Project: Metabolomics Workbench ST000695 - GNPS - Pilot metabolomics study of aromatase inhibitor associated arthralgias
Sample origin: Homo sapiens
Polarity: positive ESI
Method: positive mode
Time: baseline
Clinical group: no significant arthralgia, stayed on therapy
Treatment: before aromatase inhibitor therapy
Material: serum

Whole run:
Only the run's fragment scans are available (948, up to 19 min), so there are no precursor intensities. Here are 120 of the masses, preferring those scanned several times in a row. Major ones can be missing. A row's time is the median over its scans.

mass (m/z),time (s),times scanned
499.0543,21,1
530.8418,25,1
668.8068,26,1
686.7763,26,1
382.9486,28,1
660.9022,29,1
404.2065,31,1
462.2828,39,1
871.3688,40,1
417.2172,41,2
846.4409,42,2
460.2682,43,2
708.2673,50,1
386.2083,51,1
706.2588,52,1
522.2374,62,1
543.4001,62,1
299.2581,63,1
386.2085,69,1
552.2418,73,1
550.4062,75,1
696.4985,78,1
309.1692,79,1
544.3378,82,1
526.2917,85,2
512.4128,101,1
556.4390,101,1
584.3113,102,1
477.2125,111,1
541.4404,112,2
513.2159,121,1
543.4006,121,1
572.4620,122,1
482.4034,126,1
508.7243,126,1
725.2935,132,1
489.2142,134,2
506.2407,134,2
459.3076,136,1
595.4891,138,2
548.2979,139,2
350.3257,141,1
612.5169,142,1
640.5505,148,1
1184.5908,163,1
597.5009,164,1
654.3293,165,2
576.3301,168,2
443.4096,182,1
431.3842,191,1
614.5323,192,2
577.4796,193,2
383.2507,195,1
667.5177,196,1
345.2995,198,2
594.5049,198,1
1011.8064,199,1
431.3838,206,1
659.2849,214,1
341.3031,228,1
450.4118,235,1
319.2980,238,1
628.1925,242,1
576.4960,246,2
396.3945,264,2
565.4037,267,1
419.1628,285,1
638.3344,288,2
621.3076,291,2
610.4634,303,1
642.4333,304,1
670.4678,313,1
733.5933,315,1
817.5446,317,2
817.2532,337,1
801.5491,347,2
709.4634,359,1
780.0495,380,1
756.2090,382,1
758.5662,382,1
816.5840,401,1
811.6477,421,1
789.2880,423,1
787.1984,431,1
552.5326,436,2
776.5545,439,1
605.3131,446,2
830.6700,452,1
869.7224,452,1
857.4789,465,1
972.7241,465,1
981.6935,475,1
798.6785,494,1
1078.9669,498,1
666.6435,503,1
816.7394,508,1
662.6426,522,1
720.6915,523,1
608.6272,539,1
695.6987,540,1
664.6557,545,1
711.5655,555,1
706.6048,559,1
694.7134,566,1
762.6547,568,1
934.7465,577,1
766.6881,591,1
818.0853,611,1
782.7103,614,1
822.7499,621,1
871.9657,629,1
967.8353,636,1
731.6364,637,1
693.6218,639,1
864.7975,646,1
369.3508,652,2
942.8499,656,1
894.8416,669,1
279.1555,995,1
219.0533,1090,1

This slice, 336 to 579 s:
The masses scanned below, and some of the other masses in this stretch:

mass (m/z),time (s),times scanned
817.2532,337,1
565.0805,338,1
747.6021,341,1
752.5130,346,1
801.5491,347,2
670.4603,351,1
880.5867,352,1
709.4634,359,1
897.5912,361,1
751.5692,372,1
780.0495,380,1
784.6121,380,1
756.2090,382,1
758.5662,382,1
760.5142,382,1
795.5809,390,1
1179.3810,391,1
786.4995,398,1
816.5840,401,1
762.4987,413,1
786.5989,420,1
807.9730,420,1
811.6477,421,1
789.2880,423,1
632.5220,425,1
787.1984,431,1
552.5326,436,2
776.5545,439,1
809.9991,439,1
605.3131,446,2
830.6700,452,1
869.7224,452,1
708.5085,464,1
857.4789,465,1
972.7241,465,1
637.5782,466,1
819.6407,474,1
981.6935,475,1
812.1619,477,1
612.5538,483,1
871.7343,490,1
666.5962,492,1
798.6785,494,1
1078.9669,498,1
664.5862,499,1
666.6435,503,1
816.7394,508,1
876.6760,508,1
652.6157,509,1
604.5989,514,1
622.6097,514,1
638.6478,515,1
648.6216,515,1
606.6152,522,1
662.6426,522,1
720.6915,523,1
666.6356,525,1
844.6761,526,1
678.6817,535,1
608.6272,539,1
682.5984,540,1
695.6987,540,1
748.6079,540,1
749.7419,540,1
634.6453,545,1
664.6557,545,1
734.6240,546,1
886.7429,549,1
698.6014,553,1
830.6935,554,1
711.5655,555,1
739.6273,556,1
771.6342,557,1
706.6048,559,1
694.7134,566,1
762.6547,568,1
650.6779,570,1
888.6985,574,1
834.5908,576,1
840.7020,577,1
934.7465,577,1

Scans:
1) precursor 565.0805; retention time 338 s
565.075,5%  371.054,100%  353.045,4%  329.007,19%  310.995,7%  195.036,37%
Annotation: Tentative formulas, best first: C16H27N2O16P2+, score 0.15.

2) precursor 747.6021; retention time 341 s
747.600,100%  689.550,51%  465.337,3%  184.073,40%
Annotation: Tentative formulas, best first: C41H84N2O7P+, score 0.11.

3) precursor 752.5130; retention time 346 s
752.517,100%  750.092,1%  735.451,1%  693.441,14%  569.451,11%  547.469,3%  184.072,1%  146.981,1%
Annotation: The ion is C40H76NNaO8P+.

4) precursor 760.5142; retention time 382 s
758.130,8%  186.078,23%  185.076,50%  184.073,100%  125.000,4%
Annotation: Likely the lipid PS 34:2 (C40H74NO10P, [M+H]+). A better scan would help confirm this.

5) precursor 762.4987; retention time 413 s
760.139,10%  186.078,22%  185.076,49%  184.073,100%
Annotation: Best ion formula, uncertain: C41H74NNaO8P+. Class: Glycerophospholipids.

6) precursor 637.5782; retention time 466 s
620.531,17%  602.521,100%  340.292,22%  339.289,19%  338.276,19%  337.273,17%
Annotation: Best ion formula, uncertain: C40H77O5+. A better scan would help confirm this. Much of the strong signal is not assigned to this ion.

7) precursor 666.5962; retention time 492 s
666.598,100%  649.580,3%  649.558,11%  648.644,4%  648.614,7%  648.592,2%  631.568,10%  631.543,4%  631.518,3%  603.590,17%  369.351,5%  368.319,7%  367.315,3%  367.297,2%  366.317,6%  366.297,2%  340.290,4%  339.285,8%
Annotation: Best ion formula, uncertain: C41H80NO5+. A better scan would help confirm this.

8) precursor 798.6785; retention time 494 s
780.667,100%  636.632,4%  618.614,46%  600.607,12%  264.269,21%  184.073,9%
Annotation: C47H92NO8+; most likely C47H91NO8 as [M+H]+. No structure assigned. Class: Sphingolipids.

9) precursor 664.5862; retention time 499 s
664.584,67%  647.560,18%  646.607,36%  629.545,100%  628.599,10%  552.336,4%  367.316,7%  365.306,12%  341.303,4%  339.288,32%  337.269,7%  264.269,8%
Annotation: The fragments point to diacylglycerol: DG 18:1_20:2, C41H74O5, [M+NH4]+. Double-bond positions are not determined.

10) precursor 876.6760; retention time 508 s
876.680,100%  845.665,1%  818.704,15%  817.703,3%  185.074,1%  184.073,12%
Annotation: Level 3: PC O-44:6 | C52H94NO7P | [M+H]+.

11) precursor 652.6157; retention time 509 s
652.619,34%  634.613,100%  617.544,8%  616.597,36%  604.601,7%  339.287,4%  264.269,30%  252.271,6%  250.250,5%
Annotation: C41H82NO4+; most likely C41H81NO4 as [M+H]+. No structure assigned. Class: Sphingolipids.

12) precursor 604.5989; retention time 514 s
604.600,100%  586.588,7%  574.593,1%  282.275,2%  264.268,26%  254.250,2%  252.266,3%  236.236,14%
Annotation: The ion is C40H78NO2+.

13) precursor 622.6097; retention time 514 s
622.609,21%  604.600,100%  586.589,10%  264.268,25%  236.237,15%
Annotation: C40H80NO3+; most likely C40H79NO3 as [M+H]+. No structure assigned. Class: Sphingolipids.

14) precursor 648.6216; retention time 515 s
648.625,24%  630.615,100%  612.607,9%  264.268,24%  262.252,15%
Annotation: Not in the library, but it fragments like Cer 42:0;O2 offset by -4.0313 = -H4. Likely C42H81NO3, observed as [M+H]+. The link is tentative.

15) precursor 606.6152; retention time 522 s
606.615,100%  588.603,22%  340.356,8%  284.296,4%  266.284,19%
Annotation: The ion is C40H80NO2+. Class: Sphingolipids.
Possible structures for C40H79NO2 [M+H]+ (probability):
- N-[(E,2S,3R)-3-hydroxyoctadec-4-en-2-yl]docosanamide, CCCCCCCCCCCCCC=CC(O)C(C)NC(=O)CCCCCCCCCCCCCCCCCCCCC: 0.43
- CCCCCCCCCCCCCC=CC(O)CCNC(=O)CCCCCCCCCCCCCCCCCCCCC (in silico): 0.03
- CCCCCCCCCCCCCC=CCC(CO)NC(=O)CCCCCCCCCCCCCCCCCCCCC (in silico): 0.03
- something else: 0.51

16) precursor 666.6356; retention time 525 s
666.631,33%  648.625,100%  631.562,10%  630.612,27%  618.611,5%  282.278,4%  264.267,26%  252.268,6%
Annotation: [M+H]+ of Cer 42:1;O3, C42H83NO4.

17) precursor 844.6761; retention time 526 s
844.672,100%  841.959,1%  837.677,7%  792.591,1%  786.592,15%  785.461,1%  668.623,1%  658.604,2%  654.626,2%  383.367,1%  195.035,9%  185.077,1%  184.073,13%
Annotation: Lipid: PC 40:1 (C48H94NO8P, [M+H]+).

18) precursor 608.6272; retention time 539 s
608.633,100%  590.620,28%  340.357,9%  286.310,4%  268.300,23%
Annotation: C40H82NO2+; most likely C40H81NO2 as [M+H]+. No structure assigned. Class: Fatty Acyls.

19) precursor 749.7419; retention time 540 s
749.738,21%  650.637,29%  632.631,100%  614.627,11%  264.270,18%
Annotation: [M+NH4]+ of Cer 48:2;O2, C48H93NO3.

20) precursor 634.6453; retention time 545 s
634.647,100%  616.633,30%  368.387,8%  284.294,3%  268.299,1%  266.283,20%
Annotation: The ion is C42H84NO2+.

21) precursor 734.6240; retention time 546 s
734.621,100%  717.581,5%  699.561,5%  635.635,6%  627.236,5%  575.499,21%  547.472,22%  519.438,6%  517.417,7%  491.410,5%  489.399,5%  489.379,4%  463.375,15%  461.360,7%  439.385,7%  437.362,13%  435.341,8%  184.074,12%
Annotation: Precursor ion composition C45H84NO6+; no structure assigned.

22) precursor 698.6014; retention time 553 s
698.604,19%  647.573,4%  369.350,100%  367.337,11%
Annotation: C45H80NO4+; most likely C45H76O4 as [M+NH4]+. No structure assigned. Class: Steroids and steroid derivatives.

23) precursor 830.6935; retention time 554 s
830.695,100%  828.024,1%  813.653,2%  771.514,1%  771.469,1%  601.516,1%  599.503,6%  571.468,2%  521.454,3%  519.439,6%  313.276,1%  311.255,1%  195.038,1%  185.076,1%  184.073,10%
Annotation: ether phosphatidylcholine; PC O-40:1; C48H96NO7P; [M+H]+. Only the total of carbons and double bonds is known.

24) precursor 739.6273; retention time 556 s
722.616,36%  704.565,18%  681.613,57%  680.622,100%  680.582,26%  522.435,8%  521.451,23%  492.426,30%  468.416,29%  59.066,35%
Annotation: Best ion formula, uncertain: C47H83N2O4+. This ion alone may not settle the call.

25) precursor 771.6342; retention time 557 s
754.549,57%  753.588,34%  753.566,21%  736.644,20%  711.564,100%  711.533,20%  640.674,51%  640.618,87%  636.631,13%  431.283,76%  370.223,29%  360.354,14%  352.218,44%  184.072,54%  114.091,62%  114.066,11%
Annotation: Level 3: SM 39:2;O2 | C44H87N2O6P | [M+H]+.

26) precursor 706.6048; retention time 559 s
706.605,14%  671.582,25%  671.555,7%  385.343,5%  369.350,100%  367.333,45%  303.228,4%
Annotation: [M+NH4]+ of CE 20:4;O, C47H76O3.

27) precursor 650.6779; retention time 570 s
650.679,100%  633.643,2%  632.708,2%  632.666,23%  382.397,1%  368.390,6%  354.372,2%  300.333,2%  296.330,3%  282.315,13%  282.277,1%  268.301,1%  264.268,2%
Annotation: The ion is C43H88NO2+. Class: Sphingolipids.

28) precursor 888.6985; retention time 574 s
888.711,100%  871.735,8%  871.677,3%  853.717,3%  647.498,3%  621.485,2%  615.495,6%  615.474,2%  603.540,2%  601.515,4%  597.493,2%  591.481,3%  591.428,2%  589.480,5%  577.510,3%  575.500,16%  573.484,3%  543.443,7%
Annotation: The ion is C57H94NO6+. Class: Glycerolipids.

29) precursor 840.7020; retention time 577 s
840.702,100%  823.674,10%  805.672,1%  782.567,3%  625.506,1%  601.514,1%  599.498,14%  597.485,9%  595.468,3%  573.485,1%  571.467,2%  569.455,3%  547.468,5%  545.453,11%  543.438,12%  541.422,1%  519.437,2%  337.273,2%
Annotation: Best ion formula, uncertain: C53H94NO6+.

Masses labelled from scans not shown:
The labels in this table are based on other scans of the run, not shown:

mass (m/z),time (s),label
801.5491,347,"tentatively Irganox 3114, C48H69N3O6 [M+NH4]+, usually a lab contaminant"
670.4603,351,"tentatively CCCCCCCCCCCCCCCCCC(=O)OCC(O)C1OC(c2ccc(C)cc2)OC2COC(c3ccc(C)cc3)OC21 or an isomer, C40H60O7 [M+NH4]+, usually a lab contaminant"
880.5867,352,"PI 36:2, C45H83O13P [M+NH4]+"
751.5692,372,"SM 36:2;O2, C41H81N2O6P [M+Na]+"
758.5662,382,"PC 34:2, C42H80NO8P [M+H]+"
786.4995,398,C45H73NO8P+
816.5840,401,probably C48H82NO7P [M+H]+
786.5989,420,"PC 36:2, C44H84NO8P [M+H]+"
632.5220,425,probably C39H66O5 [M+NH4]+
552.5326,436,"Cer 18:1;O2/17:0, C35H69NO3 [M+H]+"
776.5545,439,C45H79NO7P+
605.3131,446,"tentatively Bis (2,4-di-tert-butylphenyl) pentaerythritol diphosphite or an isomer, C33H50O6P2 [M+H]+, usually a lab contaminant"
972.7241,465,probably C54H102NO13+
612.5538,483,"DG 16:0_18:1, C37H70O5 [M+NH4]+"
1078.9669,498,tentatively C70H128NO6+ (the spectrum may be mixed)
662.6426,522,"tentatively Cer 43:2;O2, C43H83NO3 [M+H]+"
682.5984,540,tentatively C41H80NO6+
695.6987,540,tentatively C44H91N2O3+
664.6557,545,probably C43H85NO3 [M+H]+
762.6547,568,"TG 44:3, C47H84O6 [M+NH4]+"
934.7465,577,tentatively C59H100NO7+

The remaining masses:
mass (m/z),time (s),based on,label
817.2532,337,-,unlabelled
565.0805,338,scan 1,unlabelled
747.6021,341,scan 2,unlabelled
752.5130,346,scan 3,probably C40H76NNaO8P+
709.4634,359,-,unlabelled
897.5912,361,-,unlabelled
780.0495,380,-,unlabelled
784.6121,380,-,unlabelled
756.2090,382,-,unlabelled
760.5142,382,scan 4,"likely PS 34:2, C40H74NO10P [M+H]+"
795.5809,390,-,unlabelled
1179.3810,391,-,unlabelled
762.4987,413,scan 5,tentatively C41H74NNaO8P+
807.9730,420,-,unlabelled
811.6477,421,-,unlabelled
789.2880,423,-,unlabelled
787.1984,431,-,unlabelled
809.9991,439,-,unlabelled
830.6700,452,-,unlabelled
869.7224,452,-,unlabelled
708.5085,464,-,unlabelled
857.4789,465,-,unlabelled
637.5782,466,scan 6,tentatively C40H77O5+ (the spectrum may be mixed)
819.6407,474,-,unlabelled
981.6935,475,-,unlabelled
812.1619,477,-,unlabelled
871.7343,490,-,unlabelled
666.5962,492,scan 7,tentatively C41H80NO5+
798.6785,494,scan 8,probably C47H91NO8 [M+H]+
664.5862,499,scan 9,"DG 18:1_20:2, C41H74O5 [M+NH4]+"
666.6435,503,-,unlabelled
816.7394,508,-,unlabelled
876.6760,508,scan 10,"PC O-44:6, C52H94NO7P [M+H]+"
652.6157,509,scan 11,probably C41H81NO4 [M+H]+
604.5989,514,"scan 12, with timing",probably [M+H-H2O]+ of the molecule that gives 622.6097 (C40H79NO3)
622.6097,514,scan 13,probably C40H79NO3 [M+H]+
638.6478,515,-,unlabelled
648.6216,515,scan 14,probably C42H81NO3 [M+H]+
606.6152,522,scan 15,C40H80NO2+
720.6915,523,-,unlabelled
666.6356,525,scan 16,"Cer 42:1;O3, C42H83NO4 [M+H]+"
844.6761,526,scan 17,"PC 40:1, C48H94NO8P [M+H]+"
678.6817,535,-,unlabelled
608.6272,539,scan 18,probably C40H81NO2 [M+H]+
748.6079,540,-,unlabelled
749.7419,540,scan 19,"Cer 48:2;O2, C48H93NO3 [M+NH4]+"
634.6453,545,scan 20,probably C42H84NO2+
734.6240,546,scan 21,C45H84NO6+
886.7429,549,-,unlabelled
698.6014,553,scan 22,probably C45H76O4 [M+NH4]+
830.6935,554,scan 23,"PC O-40:1, C48H96NO7P [M+H]+"
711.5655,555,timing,probably [M+Na]+ of the molecule that gives 706.6048 (CE 20:4;O)
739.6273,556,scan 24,tentatively C47H83N2O4+
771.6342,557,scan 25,"SM 39:2;O2, C44H87N2O6P [M+H]+"
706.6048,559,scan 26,"CE 20:4;O, C47H76O3 [M+NH4]+"
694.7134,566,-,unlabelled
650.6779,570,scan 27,C43H88NO2+
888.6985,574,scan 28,C57H94NO6+
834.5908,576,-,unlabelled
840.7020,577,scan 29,tentatively C53H94NO6+

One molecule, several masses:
- At 514 s, 2 masses probably come from one molecule, C40H79NO3: 622.6097 [M+H]+ and 604.5989 [M+H-H2O]+.
- At 559 s, 2 masses probably come from one molecule, CE 20:4;O (C47H76O3): 706.6048 [M+NH4]+ and 711.5655 [M+Na]+.